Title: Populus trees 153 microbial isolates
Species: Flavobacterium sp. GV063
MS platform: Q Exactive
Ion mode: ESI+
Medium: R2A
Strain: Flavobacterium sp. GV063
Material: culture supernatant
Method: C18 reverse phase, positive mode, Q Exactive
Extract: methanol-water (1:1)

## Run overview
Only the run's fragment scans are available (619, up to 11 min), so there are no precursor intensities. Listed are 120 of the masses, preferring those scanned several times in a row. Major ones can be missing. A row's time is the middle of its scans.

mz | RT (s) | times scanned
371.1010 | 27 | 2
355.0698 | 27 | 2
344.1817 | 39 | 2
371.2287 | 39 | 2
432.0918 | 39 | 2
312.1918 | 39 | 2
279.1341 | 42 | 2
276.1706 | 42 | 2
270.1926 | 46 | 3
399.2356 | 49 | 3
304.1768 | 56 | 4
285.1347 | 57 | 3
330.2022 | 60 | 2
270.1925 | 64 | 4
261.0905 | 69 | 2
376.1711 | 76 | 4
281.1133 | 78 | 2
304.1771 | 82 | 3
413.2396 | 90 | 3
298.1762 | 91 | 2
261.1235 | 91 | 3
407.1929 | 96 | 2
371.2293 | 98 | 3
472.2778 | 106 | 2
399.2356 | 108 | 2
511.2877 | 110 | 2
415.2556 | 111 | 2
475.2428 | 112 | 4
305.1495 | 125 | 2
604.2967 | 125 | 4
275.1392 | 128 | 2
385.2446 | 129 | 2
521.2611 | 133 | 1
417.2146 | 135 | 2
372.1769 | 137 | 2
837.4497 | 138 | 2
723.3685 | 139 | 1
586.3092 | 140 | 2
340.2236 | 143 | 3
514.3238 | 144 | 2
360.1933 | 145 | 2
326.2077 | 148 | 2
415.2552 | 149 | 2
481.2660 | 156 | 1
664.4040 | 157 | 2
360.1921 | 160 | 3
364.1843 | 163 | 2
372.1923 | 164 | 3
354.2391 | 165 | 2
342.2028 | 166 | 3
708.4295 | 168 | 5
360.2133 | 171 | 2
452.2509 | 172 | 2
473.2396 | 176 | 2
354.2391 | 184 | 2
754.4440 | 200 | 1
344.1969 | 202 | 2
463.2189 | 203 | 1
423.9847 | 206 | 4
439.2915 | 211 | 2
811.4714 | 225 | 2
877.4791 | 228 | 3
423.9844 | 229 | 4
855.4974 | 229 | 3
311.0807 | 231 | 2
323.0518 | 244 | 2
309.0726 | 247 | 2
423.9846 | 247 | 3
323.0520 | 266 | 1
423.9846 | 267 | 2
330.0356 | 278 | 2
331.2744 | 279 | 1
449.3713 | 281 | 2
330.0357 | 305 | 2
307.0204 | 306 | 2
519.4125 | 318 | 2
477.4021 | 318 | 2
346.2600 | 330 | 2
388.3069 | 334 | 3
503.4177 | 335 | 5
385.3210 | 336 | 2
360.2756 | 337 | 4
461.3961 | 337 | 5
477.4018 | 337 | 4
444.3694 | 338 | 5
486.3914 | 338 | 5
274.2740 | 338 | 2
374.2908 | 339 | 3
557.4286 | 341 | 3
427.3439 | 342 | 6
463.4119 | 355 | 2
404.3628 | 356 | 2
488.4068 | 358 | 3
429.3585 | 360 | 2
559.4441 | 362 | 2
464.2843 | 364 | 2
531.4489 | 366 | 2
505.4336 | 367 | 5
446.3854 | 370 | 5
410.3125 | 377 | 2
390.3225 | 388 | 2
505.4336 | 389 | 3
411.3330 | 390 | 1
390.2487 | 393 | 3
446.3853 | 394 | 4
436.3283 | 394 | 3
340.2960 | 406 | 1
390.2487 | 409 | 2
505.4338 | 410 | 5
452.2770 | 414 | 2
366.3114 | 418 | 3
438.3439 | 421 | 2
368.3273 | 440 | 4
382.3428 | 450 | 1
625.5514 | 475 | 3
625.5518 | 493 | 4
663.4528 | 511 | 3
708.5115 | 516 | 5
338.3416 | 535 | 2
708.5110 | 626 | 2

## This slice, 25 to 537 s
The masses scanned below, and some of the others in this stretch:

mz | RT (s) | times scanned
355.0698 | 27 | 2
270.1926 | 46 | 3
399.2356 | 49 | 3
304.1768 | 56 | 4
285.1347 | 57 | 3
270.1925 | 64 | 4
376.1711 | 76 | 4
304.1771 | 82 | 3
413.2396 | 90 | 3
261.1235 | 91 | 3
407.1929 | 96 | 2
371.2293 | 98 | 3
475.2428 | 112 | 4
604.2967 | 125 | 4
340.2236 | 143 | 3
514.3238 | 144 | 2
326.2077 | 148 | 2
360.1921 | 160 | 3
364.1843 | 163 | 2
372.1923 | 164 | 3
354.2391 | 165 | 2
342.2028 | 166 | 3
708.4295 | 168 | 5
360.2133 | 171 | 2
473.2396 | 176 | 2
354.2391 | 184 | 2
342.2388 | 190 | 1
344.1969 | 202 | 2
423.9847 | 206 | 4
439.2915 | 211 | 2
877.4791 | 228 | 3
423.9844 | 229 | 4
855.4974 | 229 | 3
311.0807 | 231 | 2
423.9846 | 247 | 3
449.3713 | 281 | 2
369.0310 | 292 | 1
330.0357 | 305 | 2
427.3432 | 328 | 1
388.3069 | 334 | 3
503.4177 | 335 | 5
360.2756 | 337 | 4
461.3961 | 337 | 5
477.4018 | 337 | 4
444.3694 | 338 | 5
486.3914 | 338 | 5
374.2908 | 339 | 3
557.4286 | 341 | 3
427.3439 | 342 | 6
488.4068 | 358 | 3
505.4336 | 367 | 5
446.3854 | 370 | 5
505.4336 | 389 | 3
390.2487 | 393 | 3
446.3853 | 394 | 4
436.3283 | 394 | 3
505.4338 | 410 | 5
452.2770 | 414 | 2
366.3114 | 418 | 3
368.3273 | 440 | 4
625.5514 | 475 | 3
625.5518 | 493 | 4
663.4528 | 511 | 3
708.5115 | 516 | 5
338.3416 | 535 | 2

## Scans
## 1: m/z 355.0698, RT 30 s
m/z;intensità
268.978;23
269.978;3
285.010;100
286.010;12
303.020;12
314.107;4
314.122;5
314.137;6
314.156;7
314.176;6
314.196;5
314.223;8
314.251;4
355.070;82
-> Reads as siloxane background ion. Confidence 0.95.

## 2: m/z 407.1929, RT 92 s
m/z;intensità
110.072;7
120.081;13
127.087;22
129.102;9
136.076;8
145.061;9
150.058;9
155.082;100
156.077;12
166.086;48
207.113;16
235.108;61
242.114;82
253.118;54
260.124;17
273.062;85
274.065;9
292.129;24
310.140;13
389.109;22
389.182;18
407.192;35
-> Ion C19H27N4O6+, likely [M+H]+ of C19H26N4O6; structure open. Confidence 1.00. Class: Polypeptides.
Possible structures for C19H26N4O6 [M+H]+ (probability):
0.16 O=C(CNC(=O)C1CCCN1)NC(CO)C(=O)NC(Cc1ccccc1)C(=O)O (in silico)
0.84 none of these

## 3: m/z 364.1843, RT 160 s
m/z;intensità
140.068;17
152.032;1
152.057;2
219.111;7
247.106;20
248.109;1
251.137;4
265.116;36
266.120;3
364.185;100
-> Ion C16H27N3NaO5+, likely [M+Na]+ of C16H27N3O5; structure open. Confidence 0.96.

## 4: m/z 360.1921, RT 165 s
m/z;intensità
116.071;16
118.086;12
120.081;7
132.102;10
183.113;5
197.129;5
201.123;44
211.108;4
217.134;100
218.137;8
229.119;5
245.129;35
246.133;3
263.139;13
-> Ion C19H26N3O4+, likely [M+H]+ of C19H25N3O4; structure open. Confidence 0.96. Class: Polypeptides.
Possible structures for C19H25N3O4 [M+H]+ (probability):
0.46 Pro-Phe-Pro, O=C(NC(Cc1ccccc1)C(=O)N1CCCC1C(=O)O)C1CCCN1
0.19 Phe-Pro-Pro, NC(Cc1ccccc1)C(=O)N1CCCC1C(=O)N1CCCC1C(=O)O
0.35 none of these

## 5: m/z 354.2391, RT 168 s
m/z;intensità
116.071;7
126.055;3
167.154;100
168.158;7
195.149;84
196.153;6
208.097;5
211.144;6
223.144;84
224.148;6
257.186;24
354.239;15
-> Ion C18H32N3O4+, likely [M+H]+ of C18H31N3O4; structure open. Confidence 0.92. Class: Carboxylic acids and derivatives.

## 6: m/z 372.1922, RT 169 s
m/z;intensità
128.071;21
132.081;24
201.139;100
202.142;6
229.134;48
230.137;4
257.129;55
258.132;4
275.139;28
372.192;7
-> Ion C20H26N3O4+, likely [M+H]+ of C20H25N3O4; structure open. Confidence 0.98. Class: Carboxylic acids and derivatives.

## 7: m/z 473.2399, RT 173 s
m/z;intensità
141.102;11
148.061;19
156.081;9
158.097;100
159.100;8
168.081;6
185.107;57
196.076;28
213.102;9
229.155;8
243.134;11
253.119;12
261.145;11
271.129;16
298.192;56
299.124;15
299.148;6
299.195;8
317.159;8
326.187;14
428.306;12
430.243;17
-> Assigned ions: 298.192 C18H24N3O+, 185.107 C12H13N2+, 158.097 C11H12N+. Ion C24H33N4O6+, likely [M+H]+ of C24H32N4O6; structure open. Confidence 0.97.

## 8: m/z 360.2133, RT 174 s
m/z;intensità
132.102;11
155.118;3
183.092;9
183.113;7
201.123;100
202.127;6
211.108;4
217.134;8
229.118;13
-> Ion C16H30N3O6+, likely [M+H]+ of C16H29N3O6; structure open. Confidence 0.99.

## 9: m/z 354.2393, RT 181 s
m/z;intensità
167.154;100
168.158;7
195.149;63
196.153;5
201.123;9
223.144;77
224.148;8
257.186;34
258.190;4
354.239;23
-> Ion C18H32N3O4+, likely [M+H]+ of C18H31N3O4; structure open. Confidence 0.92. Class: Carboxylic acids and derivatives.

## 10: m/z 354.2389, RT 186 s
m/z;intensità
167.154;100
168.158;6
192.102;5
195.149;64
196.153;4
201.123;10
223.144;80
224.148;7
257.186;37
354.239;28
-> Fragment formulas: 257.186 C13H25N2O3+, 223.144 C12H19N2O2+, 201.123 C9H17N2O3+, 195.149 C11H19N2O+, 192.102 C11H14NO2+, 167.154 C10H19N2+. Ion C18H32N3O4+, likely [M+H]+ of C18H31N3O4; structure open. Confidence 0.92. Class: Carboxylic acids and derivatives.

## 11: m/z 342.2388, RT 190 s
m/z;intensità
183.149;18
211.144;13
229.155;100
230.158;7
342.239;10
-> diprotin A, CCC(C)C(N)C(=O)N1CCCC1C(=O)NC(C(=O)O)C(C)CC or a close isomer (C17H31N3O4, [M+H]+). Confidence 0.97. Class: Carboxylic acids and derivatives.
Possible structures for C17H31N3O4 [M+H]+ (probability):
0.19 diprotin A, CCC(C)C(N)C(=O)N1CCCC1C(=O)NC(C(=O)O)C(C)CC
0.07 Leu-Pro-Ile, CCC(C)C(NC(=O)C1CCCN1C(=O)C(N)CC(C)C)C(=O)O
0.06 Ile-Pro-Leu, CCC(C)C(N)C(=O)N1CCCC1C(=O)NC(CC(C)C)C(=O)O
0.05 Leu-Pro-Leu, CC(C)CC(N)C(=O)N1CCCC1C(=O)NC(CC(C)C)C(=O)O
0.63 none of these

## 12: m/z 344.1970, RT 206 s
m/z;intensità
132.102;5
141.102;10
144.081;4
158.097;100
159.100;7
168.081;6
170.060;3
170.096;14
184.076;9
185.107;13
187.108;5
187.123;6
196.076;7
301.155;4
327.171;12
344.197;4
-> Ion C19H26N3O3+, likely [M+H]+ of C19H25N3O3; structure open. Confidence 1.00. Class: Carboxylic acids and derivatives.
Possible structures for C19H25N3O3 [M+H]+ (probability):
0.11 CCC(C)C(NC(=O)C1Cc2c([nH]c3ccccc23)C(C)N1)C(=O)O (in silico)
0.03 CC(C)CC(NC(=O)C1Cc2c([nH]c3ccccc23)C(C)N1)C(=O)O (in silico)
0.86 none of these

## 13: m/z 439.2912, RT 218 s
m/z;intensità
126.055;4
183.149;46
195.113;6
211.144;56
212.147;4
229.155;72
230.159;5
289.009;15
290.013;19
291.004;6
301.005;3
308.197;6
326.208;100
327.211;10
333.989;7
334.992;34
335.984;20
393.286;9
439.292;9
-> Peaks explained: 326.208 C16H28N3O4+, 229.155 C11H21N2O3+, 211.144 C11H19N2O2+, 183.149 C10H19N2O+. Ion C22H39N4O5+, likely [M+H]+ of C22H38N4O5; structure open. Confidence 0.96. Class: Polypeptides.
Possible structures for C22H38N4O5 [M+H]+ (probability):
0.09 CC(C)CC(N)C(=O)N1CCCC1C(=O)N1CCCC1C(=O)NC(CC(C)C)C(=O)O
0.07 CCC(C)C(N)C(=O)N1CCCC1C(=O)N1CCCC1C(=O)NC(CC(C)C)C(=O)O (in silico)
0.04 CCC(C)C(NC(=O)C1CCCN1C(=O)C1CCCN1C(=O)C(N)CC(C)C)C(=O)O (in silico)
0.04 CCC(C)C(N)C(=O)N1CCCC1C(=O)N1CCCC1C(=O)NC(C(=O)O)C(C)CC (in silico)
0.76 none of these

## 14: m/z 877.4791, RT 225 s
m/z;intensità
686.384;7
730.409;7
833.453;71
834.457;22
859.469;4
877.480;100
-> Fragment formulas: 859.469 C43H64N8NaO9+, 686.384 C32H53N7NaO8+. Ion C43H66N8NaO10+, likely [M+Na]+ of C43H66N8O10; structure open. Confidence 0.96.

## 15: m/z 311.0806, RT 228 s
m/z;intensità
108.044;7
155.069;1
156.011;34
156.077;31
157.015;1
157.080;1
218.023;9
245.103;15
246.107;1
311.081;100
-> Assigned product ions: 245.103 C12H13N4O2+, 218.023 C6H8N3O4S+, 156.077 C6H10N3O2+, 156.011 C6H6NO2S+. Level 2: Sulfadimethoxine | C12H14N4O4S | [M+H]+ | COc1cc(NS(=O)(=O)c2ccc(N)cc2)nc(OC)n1 Regioisomers cannot be ruled out by MS2.

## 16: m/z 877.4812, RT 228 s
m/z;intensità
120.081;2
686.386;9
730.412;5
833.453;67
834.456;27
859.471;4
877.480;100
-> Ion C43H66N8NaO10+, likely [M+Na]+ of C43H66N8O10; structure open. Confidence 0.96.

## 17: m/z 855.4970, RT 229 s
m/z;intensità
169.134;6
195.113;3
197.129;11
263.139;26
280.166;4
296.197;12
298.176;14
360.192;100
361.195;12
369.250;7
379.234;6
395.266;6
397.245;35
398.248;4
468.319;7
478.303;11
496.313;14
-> Comes out with scan 14, and the two masses fit one molecule, C43H66N8O10, as [M+Na]+ there and [M+H]+ here. Tentatively CC(C)C(NC(=O)C(NC(=O)C1CCCN1C(=O)C(N)C(C)O)C(C)C)C(=O)NC(C(=O)N1CCCC1C(=O)N1CCCC1C(=O)NC(Cc1ccccc1)C(=O)O)C(C)C or a related isomer (C43H66N8O10, [M+H]+). Confidence 0.63. Class: Polypeptides.

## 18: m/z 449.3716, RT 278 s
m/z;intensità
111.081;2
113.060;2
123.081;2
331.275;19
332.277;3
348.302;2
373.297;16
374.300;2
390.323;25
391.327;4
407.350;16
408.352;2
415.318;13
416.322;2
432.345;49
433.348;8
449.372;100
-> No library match. Formula: undetermined. Neutral losses: NH3 to 432.345. Low-mass fragments fit 123.081 C8H11O+.

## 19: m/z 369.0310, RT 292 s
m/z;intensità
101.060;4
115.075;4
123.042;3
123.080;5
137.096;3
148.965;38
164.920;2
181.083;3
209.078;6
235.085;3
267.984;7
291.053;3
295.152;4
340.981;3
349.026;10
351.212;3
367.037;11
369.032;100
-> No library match. Formula: undetermined. Neutral losses: HF to 349.026. Low-mass fragments fit 137.096 C9H13O+, 123.080 C8H11O+, 115.075 C6H11O2+, 101.060 C5H9O2+.

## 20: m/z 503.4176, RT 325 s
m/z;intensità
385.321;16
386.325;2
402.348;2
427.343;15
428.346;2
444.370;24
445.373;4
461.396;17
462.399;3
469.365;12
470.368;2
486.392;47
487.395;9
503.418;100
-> Assigned ions: 486.392 C26H52N3O5+, 461.396 C25H53N2O5+, 444.370 C25H50NO5+, 385.321 C25H41N2O+. Best formula C26H54N4O5 as [M+H]+; not identified further.

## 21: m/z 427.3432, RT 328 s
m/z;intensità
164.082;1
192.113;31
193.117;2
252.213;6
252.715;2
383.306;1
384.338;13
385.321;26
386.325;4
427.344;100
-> Assigned product ions: 385.321 C25H41N2O+, 384.338 C25H42N3+, 192.113 C10H14N3O+. Level 4: C26H43N4O+.

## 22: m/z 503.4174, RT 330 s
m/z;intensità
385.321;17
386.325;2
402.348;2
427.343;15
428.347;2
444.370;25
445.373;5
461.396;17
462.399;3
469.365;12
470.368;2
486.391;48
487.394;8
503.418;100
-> Ion C26H55N4O5+; neutral C26H54N4O5, RDBE 2; structure open.

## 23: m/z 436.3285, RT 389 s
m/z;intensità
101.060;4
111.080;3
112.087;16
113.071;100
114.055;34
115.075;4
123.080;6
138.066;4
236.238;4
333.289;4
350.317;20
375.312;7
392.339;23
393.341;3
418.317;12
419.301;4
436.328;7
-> Assigned ions: 418.317 C23H40N5O2+, 392.339 C22H42N5O+, 350.317 C21H40N3O+, 114.055 C5H8NO2+, 113.071 C5H9N2O+, 112.087 C5H10N3+. Best ion formula, uncertain: C23H42N5O3+. Confidence 0.86.
Possible structures for C23H41N5O3 [M+H]+ (probability):
0.43 NC(N)=NCC(=CC(=O)O)C(CCCCCCCCCCCCCO)NC1=NC=CC1
0.57 none of these

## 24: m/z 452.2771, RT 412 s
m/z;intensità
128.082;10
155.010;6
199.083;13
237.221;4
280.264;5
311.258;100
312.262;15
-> Fragments are those of a lysophosphatidylethanolamine. Mass fits LPE 16:1, C21H42NO7P, as [M+H]+.

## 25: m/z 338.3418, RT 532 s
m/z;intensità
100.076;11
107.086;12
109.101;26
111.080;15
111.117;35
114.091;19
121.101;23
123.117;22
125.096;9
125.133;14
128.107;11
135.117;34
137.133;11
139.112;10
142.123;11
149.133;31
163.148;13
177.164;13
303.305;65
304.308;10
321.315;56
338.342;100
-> Lipid FA 22:1 amide (C22H43NO, [M+H]+), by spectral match.

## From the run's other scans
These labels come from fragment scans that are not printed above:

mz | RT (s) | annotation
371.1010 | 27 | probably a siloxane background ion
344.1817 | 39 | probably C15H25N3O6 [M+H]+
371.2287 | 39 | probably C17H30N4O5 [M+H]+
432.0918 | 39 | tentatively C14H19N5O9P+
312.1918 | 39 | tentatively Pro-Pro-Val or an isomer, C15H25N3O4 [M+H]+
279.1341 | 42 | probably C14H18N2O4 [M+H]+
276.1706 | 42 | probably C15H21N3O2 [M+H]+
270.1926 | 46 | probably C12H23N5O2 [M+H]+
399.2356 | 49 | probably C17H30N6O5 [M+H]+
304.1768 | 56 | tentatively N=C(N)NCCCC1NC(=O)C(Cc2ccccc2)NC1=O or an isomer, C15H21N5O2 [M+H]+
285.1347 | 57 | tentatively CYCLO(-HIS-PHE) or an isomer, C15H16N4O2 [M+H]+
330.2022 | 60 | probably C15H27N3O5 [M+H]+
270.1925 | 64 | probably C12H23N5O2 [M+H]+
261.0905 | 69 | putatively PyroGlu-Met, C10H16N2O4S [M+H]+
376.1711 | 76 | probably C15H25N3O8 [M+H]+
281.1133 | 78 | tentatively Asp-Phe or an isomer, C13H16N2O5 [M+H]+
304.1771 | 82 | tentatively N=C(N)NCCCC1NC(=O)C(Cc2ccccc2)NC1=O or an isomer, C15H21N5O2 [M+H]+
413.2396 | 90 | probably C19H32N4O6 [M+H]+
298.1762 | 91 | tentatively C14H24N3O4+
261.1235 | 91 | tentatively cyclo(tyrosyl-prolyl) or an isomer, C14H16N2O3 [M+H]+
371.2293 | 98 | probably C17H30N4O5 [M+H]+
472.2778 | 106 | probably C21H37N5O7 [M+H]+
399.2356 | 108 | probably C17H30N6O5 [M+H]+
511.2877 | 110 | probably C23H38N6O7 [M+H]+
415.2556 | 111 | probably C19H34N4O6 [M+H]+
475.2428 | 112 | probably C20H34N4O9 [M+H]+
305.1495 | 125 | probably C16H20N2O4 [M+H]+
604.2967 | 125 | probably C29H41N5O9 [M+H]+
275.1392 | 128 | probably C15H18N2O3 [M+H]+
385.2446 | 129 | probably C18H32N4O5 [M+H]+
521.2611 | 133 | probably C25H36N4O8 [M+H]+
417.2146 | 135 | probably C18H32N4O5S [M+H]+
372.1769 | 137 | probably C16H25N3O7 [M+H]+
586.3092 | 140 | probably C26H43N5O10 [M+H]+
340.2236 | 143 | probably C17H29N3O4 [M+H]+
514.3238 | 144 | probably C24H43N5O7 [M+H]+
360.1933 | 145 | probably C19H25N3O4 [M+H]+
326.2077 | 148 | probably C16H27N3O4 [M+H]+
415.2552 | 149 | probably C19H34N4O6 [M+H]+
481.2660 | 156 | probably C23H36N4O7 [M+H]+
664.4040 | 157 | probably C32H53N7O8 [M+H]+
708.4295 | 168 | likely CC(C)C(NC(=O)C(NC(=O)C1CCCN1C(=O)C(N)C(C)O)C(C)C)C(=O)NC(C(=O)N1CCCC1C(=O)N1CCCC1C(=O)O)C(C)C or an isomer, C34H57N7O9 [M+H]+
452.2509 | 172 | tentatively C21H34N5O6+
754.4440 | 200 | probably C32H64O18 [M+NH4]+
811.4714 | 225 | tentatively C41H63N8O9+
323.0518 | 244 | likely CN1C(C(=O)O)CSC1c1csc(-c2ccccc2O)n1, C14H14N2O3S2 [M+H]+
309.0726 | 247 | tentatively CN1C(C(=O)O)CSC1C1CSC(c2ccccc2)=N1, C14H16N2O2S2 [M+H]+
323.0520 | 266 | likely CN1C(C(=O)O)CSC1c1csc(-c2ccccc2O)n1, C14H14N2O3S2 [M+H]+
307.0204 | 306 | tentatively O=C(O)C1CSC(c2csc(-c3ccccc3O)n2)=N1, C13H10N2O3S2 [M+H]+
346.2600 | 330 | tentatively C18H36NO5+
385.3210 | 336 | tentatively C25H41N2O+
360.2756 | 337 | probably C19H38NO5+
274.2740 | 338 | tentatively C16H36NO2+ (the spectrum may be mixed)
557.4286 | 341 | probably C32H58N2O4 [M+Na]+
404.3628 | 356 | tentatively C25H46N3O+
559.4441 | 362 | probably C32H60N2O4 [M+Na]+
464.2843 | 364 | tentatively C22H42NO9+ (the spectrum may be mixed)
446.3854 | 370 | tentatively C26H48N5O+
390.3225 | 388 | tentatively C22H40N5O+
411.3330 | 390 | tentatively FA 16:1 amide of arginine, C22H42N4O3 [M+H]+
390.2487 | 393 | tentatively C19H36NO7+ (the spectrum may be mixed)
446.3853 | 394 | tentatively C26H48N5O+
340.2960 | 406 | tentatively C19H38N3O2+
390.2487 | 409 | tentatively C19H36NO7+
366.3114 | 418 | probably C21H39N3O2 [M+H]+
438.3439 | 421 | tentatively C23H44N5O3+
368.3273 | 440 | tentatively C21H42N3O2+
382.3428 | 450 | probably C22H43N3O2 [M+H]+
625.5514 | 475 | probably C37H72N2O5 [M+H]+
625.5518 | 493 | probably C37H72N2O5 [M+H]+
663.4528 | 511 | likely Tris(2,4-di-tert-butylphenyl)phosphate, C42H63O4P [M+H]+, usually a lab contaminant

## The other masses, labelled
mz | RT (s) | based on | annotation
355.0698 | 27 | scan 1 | probably a siloxane background ion
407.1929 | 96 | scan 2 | probably C19H26N4O6 [M+H]+
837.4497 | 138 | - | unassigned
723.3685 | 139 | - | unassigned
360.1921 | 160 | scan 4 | probably C19H25N3O4 [M+H]+
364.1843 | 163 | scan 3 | probably C16H27N3O5 [M+Na]+
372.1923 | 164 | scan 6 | probably C20H25N3O4 [M+H]+
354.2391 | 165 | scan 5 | probably C18H31N3O4 [M+H]+
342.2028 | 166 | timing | probably [M+H]+ of the molecule that gives 364.1843 (C16H27N3O5)
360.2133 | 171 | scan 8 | probably C16H29N3O6 [M+H]+
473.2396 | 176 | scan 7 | probably C24H32N4O6 [M+H]+
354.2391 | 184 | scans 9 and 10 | probably C18H31N3O4 [M+H]+
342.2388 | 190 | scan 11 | diprotin A or an isomer, C17H31N3O4 [M+H]+
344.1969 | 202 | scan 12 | probably C19H25N3O3 [M+H]+
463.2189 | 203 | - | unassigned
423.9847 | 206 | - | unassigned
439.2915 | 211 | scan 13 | probably C22H38N4O5 [M+H]+
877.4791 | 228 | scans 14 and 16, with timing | probably [M+Na]+ of the molecule that gives 855.4974 (C43H66N8O10)
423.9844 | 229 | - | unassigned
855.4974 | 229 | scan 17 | tentatively CC(C)C(NC(=O)C(NC(=O)C1CCCN1C(=O)C(N)C(C)O)C(C)C)C(=O)NC(C(=O)N1CCCC1C(=O)N1CCCC1C(=O)NC(Cc1ccccc1)C(=O)O)C(C)C or an isomer, C43H66N8O10 [M+H]+
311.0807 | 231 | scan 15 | putatively Sulfadimethoxine, C12H14N4O4S [M+H]+, often an added standard
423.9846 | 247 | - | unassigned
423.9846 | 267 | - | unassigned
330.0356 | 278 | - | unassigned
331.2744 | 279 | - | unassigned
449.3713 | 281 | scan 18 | unassigned
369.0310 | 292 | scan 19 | unassigned
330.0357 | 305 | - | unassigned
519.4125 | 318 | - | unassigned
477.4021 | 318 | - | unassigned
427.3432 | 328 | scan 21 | C26H43N4O+
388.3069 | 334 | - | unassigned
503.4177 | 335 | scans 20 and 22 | probably C26H54N4O5 [M+H]+
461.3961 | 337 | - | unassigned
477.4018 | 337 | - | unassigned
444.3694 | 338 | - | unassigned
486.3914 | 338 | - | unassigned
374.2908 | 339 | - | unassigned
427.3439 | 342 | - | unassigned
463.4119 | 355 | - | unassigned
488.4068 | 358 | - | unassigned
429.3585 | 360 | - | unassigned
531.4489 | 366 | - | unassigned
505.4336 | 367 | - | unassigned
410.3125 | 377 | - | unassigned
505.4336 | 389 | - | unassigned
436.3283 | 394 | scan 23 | tentatively C23H42N5O3+
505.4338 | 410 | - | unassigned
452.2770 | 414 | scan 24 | LPE 16:1, C21H42NO7P [M+H]+
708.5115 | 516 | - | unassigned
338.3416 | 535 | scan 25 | putatively FA 22:1 amide, C22H43NO [M+H]+, usually a lab contaminant
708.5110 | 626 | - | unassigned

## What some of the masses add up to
- At 163 s, 2 masses probably come from one molecule, C16H27N3O5: 364.1843 [M+Na]+ and 342.2028 [M+H]+.
- At 229 s, 2 masses probably come from one molecule, tentatively CC(C)C(NC(=O)C(NC(=O)C1CCCN1C(=O)C(N)C(C)O)C(C)C)C(=O)NC(C(=O)N1CCCC1C(=O)N1CCCC1C(=O)NC(Cc1ccccc1)C(=O)O)C(C)C or an isomer (C43H66N8O10): 855.4974 [M+H]+ and 877.4791 [M+Na]+.